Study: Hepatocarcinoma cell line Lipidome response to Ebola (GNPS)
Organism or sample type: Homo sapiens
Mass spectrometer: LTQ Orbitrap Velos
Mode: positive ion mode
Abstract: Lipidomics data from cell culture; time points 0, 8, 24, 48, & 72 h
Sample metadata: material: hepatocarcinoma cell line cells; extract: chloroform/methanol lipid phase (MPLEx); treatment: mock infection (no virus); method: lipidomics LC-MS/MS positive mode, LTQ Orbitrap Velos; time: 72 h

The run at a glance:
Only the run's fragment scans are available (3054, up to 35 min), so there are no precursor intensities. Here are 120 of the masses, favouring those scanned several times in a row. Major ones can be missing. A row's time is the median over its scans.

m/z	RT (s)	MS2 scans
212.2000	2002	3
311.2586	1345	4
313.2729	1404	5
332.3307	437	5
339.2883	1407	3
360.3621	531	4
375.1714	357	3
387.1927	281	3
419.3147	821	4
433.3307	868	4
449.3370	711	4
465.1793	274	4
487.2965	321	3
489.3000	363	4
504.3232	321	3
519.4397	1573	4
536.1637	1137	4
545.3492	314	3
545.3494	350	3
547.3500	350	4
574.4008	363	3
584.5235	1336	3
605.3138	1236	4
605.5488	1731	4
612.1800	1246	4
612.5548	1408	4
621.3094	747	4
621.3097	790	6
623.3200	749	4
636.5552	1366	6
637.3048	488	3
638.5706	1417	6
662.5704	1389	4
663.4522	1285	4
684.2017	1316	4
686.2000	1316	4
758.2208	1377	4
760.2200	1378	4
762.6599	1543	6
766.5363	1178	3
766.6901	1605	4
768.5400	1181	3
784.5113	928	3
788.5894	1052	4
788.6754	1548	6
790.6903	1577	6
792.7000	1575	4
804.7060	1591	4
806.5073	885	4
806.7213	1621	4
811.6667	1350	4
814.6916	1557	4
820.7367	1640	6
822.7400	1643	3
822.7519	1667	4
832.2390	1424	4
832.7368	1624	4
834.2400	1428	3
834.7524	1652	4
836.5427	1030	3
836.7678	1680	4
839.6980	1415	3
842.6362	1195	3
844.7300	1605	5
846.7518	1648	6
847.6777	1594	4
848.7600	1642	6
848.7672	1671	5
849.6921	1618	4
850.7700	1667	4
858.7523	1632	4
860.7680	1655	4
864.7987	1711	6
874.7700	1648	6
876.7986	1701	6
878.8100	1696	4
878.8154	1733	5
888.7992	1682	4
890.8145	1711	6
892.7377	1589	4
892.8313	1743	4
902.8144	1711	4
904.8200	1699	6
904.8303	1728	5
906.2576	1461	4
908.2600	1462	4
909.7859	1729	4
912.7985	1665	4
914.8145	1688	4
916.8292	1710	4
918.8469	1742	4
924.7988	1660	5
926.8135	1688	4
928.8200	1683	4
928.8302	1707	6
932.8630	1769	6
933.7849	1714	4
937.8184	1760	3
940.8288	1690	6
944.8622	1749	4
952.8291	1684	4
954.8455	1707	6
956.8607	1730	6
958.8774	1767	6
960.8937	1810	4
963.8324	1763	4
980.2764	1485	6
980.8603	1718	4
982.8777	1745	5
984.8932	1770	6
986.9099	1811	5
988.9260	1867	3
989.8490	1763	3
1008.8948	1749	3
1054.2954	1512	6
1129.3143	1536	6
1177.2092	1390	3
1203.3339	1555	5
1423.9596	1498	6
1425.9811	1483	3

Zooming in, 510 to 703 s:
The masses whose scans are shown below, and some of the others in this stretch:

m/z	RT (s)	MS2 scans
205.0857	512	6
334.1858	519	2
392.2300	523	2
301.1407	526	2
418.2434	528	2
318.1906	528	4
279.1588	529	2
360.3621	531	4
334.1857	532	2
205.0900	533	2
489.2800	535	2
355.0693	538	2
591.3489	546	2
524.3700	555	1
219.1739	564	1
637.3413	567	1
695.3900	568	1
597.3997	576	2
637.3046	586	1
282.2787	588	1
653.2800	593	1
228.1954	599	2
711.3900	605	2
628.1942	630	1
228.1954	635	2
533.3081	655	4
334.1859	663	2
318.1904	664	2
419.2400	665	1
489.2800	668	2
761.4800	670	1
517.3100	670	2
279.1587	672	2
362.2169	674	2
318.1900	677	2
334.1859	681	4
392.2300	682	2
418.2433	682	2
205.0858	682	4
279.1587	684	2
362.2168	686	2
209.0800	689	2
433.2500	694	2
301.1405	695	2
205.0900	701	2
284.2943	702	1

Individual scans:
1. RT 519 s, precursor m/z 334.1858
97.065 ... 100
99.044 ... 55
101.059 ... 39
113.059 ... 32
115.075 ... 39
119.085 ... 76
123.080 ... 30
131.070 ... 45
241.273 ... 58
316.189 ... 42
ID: Tentative composition C15H28NO7+. The call may need more than this one scan. (p = 0.77).
Assigned peaks: 97.065 C6H9O+; 99.044 C5H7O2+; 101.059 C5H9O2+; 113.059 C6H9O2+; 115.075 C6H11O2+; 119.085 C9H11+; 123.080 C8H11O+; 131.070 C6H11O3+

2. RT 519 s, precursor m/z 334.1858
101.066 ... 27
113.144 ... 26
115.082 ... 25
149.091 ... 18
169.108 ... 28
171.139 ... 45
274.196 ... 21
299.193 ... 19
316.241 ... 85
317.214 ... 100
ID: Low-mass fragments fit 171.139 C10H19O2+, 169.108 C7H13N4O+.

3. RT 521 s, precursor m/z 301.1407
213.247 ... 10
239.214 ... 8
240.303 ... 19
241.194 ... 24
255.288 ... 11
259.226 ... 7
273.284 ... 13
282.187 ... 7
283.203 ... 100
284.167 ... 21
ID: Composition C16H22NaO4+; not identified further. Another ion of the same compound would help confirm this. Some main peaks are unassigned, so the spectrum may be mixed.

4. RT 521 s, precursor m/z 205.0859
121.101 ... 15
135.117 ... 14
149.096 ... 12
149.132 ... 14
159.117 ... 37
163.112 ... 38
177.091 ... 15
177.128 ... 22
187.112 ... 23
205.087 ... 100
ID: Tentative composition C12H13O3+. This scan alone may not settle the call.

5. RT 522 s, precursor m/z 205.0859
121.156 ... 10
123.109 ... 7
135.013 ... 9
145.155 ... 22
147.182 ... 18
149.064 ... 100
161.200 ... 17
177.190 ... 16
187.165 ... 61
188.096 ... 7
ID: Tentative composition C12H13O3+. This scan alone may not settle the call. Some main peaks are unassigned, so the spectrum may be mixed.

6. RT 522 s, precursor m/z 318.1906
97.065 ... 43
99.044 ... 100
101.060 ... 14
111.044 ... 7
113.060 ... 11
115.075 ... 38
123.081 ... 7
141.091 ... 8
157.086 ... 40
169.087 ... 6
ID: Likely formula C15H24O6 ([M+NH4]+, ion C15H28NO6+). (p = 0.88).
Possible structures for C15H24O6 [M+NH4]+ (probability): CC=COC1C(C2COC(C)(C)O2)OC2OC(C)(C)OC21, p=0.11; other, p=0.89
Assigned peaks: 97.065 C6H9O+; 99.044 C5H7O2+; 101.060 C5H9O2+; 111.044 C6H7O2+; 113.060 C6H9O2+; 115.075 C6H11O2+; 123.081 C8H11O+; 141.091 C8H13O2+; 157.086 C8H13O3+; 169.087 C9H13O3+

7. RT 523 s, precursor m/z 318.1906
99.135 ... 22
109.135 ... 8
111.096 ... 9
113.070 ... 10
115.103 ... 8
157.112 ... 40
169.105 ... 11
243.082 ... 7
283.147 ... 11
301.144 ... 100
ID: Composition C15H28NO6+; not identified further. This scan alone may not settle the call. Some main peaks are unassigned, so the spectrum may be mixed.

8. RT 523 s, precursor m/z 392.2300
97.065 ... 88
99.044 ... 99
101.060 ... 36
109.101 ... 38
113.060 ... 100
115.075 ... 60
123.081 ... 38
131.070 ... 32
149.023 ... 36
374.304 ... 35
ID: Low-mass fragments fit 131.070 C6H11O3+, 123.081 C8H11O+, 115.075 C6H11O2+, 113.060 C6H9O2+, 109.101 C8H13+, 101.060 C5H9O2+, 97.065 C6H9O+.

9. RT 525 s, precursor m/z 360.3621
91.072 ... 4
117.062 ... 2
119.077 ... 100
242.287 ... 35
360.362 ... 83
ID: Composition C25H46N+; not identified further. This scan alone may not settle the call. Some main peaks are unassigned, so the spectrum may be mixed.

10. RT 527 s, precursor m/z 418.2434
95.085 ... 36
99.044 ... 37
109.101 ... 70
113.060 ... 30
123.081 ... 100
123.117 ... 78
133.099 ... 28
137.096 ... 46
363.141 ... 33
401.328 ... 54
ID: Tentative composition C20H36NO8+. This scan alone may not settle the call. (p = 0.78).
Assigned peaks: 95.085 C7H11+; 99.044 C5H7O2+; 109.101 C8H13+; 113.060 C6H9O2+; 123.081 C8H11O+; 123.117 C9H15+; 137.096 C9H13O+

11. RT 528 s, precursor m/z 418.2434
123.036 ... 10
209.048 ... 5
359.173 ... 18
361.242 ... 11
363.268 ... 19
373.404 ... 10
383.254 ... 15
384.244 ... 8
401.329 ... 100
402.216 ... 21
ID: Tentative composition C20H36NO8+. This scan alone may not settle the call. Some main peaks are unassigned, so the spectrum may be mixed.

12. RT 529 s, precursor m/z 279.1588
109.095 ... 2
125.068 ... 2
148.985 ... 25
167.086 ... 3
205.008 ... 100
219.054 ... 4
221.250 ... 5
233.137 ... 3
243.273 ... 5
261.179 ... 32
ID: Composition C16H23O4+; not identified further. This scan alone may not settle the call. Some main peaks are unassigned, so the spectrum may be mixed.

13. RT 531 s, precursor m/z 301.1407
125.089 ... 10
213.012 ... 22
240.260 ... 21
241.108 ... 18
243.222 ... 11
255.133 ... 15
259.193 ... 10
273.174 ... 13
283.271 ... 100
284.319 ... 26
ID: Composition C16H22NaO4+; not identified further. Another ion of the same compound would help confirm this. Some main peaks are unassigned, so the spectrum may be mixed.

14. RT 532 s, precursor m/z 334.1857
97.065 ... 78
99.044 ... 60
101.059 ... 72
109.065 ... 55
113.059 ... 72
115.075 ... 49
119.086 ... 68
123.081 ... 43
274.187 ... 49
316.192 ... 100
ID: Tentative composition C15H28NO7+. The call may need more than this one scan. (p = 0.79).
Assigned peaks: 97.065 C6H9O+; 99.044 C5H7O2+; 101.059 C5H9O2+; 109.065 C7H9O+; 113.059 C6H9O2+; 115.075 C6H11O2+; 119.086 C9H11+; 123.081 C8H11O+

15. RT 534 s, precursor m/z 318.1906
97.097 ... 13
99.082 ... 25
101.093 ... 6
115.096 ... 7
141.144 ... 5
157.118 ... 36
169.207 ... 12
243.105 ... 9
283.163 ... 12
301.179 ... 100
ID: Composition C15H28NO6+; not identified further. This scan alone may not settle the call. Some main peaks are unassigned, so the spectrum may be mixed.

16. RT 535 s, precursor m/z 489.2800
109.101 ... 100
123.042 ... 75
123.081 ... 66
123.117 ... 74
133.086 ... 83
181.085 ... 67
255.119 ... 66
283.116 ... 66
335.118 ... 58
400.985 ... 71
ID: Tentative composition C26H42NaO7+. This scan alone may not settle the call. (p = 0.69).
Assigned peaks: 109.101 C8H13+; 123.042 C5H8NaO2+; 123.081 C8H11O+; 123.117 C9H15+; 255.119 C11H20NaO5+; 283.116 C12H20NaO6+

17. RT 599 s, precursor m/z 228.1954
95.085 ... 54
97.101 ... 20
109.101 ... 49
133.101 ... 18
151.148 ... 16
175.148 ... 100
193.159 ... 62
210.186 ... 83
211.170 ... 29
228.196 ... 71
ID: Composition C13H26NO2+; not identified further. (p = 1.00).
Assigned peaks: 95.085 C7H11+; 97.101 C7H13+; 109.101 C8H13+; 133.101 C10H13+; 151.148 C11H19+ (loss of C2H7NO2); 175.148 C13H19+ (loss of 2 H2O + NH3); 193.159 C13H21O+ (loss of H2O + NH3); 210.186 C13H24NO+ (loss of H2O); 211.170 C13H23O2+ (loss of NH3); 228.196 C13H26NO2+ (precursor)

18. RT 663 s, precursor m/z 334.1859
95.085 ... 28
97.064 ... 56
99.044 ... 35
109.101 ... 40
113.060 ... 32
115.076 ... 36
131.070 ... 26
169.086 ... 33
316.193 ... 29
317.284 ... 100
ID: Tentative composition C15H28NO7+. This scan alone may not settle the call. (p = 0.85).
Assigned peaks: 95.085 C7H11+; 97.064 C6H9O+; 99.044 C5H7O2+; 109.101 C8H13+; 113.060 C6H9O2+; 115.076 C6H11O2+; 131.070 C6H11O3+; 169.086 C9H13O3+

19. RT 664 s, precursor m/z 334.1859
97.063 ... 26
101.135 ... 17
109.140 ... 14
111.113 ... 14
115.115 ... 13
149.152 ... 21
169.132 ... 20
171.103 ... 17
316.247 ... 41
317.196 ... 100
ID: Tentative composition C15H28NO7+. This scan alone may not settle the call. Some main peaks are unassigned, so the spectrum may be mixed.

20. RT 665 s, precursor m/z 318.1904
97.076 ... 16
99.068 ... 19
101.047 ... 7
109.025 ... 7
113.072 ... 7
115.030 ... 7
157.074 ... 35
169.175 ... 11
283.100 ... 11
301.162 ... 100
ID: Composition C15H28NO6+; not identified further. This scan alone may not settle the call.

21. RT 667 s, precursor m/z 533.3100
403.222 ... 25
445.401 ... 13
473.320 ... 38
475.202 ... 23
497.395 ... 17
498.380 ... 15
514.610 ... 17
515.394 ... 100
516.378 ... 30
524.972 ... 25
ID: Tentative composition C30H45O8+. This scan alone may not settle the call. Some main peaks are unassigned, so the spectrum may be mixed.

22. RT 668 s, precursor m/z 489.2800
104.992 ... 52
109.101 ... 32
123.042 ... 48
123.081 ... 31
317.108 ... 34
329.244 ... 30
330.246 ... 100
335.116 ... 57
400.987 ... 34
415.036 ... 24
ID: Low-mass fragments fit 123.081 C8H11O+, 109.101 C8H13+.

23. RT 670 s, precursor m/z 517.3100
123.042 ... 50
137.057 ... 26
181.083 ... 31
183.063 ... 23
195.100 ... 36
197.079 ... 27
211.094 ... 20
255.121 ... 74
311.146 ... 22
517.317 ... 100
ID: Not annotated.

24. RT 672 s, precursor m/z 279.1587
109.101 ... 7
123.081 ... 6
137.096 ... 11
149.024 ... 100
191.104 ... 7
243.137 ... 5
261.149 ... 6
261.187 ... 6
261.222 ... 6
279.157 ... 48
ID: Likely formula C16H22O4 ([M+H]+, ion C16H23O4+). (p = 0.91).
Assigned peaks: 109.101 C8H13+; 123.081 C8H11O+; 137.096 C9H13O+; 149.024 C8H5O3+; 243.137 C16H19O2+ (loss of 2 H2O); 261.149 C16H21O3+ (loss of H2O); 279.157 C16H23O4+ (precursor)

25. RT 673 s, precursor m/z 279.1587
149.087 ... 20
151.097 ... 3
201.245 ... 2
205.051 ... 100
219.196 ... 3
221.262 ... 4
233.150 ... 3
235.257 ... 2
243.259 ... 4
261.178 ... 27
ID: Composition C16H23O4+; not identified further. This scan alone may not settle the call. Some main peaks are unassigned, so the spectrum may be mixed.

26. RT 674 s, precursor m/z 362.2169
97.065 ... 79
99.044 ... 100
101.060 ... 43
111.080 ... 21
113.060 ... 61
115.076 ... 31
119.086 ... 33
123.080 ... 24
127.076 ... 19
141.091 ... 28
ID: Likely formula C17H28O7 ([M+NH4]+, ion C17H32NO7+). (p = 0.77).
Assigned peaks: 97.065 C6H9O+; 99.044 C5H7O2+; 101.060 C5H9O2+; 111.080 C7H11O+; 113.060 C6H9O2+; 115.076 C6H11O2+; 119.086 C9H11+; 123.080 C8H11O+; 127.076 C7H11O2+; 141.091 C8H13O2+

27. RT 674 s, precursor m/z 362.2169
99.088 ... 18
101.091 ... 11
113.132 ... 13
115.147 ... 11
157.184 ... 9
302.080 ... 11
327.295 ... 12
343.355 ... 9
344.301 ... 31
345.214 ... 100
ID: Composition C17H32NO7+; not identified further. This scan alone may not settle the call. (p = 0.95).
Assigned peaks: 113.132 C8H17+; 115.147 C8H19+

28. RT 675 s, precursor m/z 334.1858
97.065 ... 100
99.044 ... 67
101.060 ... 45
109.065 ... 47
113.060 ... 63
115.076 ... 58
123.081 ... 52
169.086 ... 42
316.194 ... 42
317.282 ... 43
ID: Tentative composition C15H28NO7+. This scan alone may not settle the call. (p = 0.73).
Assigned peaks: 97.065 C6H9O+; 99.044 C5H7O2+; 101.060 C5H9O2+; 109.065 C7H9O+; 113.060 C6H9O2+; 115.076 C6H11O2+; 123.081 C8H11O+; 169.086 C9H13O3+

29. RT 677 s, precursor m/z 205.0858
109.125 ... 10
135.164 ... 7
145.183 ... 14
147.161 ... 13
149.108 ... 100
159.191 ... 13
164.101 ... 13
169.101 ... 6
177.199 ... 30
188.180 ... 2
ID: Tentative composition C12H13O3+. This scan alone may not settle the call. Some main peaks are unassigned, so the spectrum may be mixed.

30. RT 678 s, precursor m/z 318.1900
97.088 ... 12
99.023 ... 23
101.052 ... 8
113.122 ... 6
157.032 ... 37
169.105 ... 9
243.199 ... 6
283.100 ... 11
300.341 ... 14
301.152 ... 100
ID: Composition C15H28NO6+; not identified further. This scan alone may not settle the call.

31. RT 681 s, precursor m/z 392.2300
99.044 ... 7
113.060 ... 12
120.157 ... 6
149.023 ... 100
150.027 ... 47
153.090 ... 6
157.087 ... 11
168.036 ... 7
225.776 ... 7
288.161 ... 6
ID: Low-mass fragments fit 157.087 C8H13O3+, 113.060 C6H9O2+, 99.044 C5H7O2+.

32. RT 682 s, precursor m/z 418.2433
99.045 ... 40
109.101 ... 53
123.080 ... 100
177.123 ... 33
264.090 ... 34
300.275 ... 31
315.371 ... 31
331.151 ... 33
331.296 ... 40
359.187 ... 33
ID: Tentative composition C20H36NO8+. This scan alone may not settle the call.

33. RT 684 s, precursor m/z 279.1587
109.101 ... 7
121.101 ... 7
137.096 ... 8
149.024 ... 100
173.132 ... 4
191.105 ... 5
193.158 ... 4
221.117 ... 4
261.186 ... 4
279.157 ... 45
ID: Likely formula C16H22O4 ([M+H]+, ion C16H23O4+). (p = 0.94).
Assigned peaks: 109.101 C8H13+; 121.101 C9H13+; 137.096 C9H13O+; 149.024 C8H5O3+; 173.132 C13H17+; 221.117 C13H17O3+ (loss of C3H6O); 279.157 C16H23O4+ (precursor)

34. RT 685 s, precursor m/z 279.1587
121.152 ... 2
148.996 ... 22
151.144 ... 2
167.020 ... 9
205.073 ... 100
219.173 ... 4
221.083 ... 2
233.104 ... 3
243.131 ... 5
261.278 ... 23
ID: Composition C16H23O4+; not identified further. This scan alone may not settle the call. Some main peaks are unassigned, so the spectrum may be mixed.

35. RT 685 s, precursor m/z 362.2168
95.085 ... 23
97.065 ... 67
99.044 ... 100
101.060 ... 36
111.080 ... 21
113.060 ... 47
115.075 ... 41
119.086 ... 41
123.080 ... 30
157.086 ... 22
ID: Likely formula C17H28O7 ([M+NH4]+, ion C17H32NO7+). (p = 0.78).
Assigned peaks: 95.085 C7H11+; 97.065 C6H9O+; 99.044 C5H7O2+; 101.060 C5H9O2+; 111.080 C7H11O+; 113.060 C6H9O2+; 115.075 C6H11O2+; 119.086 C9H11+; 123.080 C8H11O+; 157.086 C8H13O3+

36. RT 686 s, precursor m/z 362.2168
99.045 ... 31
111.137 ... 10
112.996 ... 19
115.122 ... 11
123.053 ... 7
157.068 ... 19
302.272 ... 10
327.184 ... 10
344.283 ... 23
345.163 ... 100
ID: Composition C17H32NO7+; not identified further. This scan alone may not settle the call. Some main peaks are unassigned, so the spectrum may be mixed.

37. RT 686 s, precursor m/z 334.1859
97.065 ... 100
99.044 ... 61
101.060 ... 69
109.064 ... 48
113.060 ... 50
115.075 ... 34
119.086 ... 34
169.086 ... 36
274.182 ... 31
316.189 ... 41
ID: Tentative composition C15H28NO7+. This scan alone may not settle the call. (p = 0.72).
Assigned peaks: 97.065 C6H9O+; 99.044 C5H7O2+; 101.060 C5H9O2+; 109.064 C7H9O+; 113.060 C6H9O2+; 115.075 C6H11O2+; 119.086 C9H11+; 169.086 C9H13O3+

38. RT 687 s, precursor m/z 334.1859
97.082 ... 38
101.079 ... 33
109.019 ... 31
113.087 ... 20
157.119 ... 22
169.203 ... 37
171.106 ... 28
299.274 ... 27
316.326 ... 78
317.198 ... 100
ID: Tentative composition C15H28NO7+. This scan alone may not settle the call. Some main peaks are unassigned, so the spectrum may be mixed.

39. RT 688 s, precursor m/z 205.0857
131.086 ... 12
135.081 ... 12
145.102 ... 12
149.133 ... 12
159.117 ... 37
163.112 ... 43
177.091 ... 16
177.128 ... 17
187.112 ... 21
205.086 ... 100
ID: Tentative composition C12H13O3+. This scan alone may not settle the call.

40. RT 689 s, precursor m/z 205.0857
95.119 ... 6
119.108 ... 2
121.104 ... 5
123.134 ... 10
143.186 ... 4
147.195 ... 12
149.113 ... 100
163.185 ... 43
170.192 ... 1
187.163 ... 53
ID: Tentative composition C12H13O3+. This scan alone may not settle the call. Some main peaks are unassigned, so the spectrum may be mixed.

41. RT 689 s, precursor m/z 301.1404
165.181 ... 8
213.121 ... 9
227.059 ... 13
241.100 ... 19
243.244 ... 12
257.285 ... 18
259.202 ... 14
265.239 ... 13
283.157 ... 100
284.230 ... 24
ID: Tentative composition C16H22NaO4+. Another ion of the same compound would help confirm this. Some main peaks are unassigned, so the spectrum may be mixed.

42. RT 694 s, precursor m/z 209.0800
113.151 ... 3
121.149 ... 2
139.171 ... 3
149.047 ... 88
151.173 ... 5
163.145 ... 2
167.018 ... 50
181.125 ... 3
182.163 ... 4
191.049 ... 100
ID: Tentative composition C11H13O4+. This scan alone may not settle the call. Some main peaks are unassigned, so the spectrum may be mixed.

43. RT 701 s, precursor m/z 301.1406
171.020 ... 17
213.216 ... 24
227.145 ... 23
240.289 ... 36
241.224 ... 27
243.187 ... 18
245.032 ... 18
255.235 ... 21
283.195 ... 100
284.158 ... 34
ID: Composition C16H22NaO4+; not identified further. Another ion of the same compound would help confirm this. Some main peaks are unassigned, so the spectrum may be mixed.

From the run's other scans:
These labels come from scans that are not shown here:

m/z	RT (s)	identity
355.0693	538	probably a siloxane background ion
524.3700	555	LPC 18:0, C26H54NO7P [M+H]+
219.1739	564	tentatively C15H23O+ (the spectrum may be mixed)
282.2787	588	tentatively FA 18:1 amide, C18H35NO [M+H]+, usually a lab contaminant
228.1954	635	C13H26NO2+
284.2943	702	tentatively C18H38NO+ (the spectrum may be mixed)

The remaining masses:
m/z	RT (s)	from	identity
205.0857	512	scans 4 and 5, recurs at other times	tentatively C12H13O3+ (perhaps background, or a peak's tail)
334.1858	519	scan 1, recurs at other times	tentatively C15H28NO7+ (perhaps background, or a peak's tail)
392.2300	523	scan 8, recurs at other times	unknown (perhaps background, or a peak's tail)
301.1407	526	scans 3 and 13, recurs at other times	probably C16H22NaO4+ (the spectrum may be mixed) (perhaps background, or a peak's tail)
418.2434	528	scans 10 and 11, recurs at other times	tentatively C20H36NO8+ (perhaps background, or a peak's tail)
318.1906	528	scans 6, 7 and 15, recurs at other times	probably C15H24O6 [M+NH4]+ (perhaps background, or a peak's tail)
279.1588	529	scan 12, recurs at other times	probably C16H23O4+ (the spectrum may be mixed) (perhaps background, or a peak's tail)
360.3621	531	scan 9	probably C25H46N+ (the spectrum may be mixed)
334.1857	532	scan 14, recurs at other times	tentatively C15H28NO7+ (perhaps background, or a peak's tail)
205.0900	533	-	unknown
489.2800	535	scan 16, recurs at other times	tentatively C26H42NaO7+ (perhaps background, or a peak's tail)
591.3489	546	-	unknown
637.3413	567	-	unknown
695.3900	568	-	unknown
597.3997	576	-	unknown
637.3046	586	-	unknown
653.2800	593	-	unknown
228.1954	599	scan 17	C13H26NO2+
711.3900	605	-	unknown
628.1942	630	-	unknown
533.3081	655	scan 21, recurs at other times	tentatively C30H45O8+ (the spectrum may be mixed) (perhaps background, or a peak's tail)
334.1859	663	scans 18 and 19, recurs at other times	tentatively C15H28NO7+ (perhaps background, or a peak's tail)
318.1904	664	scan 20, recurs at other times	probably C15H28NO6+ (perhaps background, or a peak's tail)
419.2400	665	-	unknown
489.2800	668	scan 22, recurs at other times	unknown (perhaps background, or a peak's tail)
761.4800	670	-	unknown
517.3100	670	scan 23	unknown
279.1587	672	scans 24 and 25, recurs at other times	probably C16H22O4 [M+H]+ (perhaps background, or a peak's tail)
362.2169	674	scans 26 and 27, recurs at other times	probably C17H28O7 [M+NH4]+ (perhaps background, or a peak's tail)
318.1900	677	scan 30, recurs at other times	probably C15H28NO6+ (perhaps background, or a peak's tail)
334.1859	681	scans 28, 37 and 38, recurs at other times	tentatively C15H28NO7+ (perhaps background, or a peak's tail)
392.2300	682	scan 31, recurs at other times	unknown (perhaps background, or a peak's tail)
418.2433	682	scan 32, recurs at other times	tentatively C20H36NO8+ (perhaps background, or a peak's tail)
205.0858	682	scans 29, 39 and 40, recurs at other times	tentatively C12H13O3+ (the spectrum may be mixed) (perhaps background, or a peak's tail)
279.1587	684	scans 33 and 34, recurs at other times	probably C16H22O4 [M+H]+ (perhaps background, or a peak's tail)
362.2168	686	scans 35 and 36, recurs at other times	probably C17H28O7 [M+NH4]+ (perhaps background, or a peak's tail)
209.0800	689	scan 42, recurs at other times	tentatively C11H13O4+ (the spectrum may be mixed) (perhaps background, or a peak's tail)
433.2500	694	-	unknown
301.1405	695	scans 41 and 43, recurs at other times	tentatively C16H22NaO4+ (the spectrum may be mixed) (perhaps background, or a peak's tail)
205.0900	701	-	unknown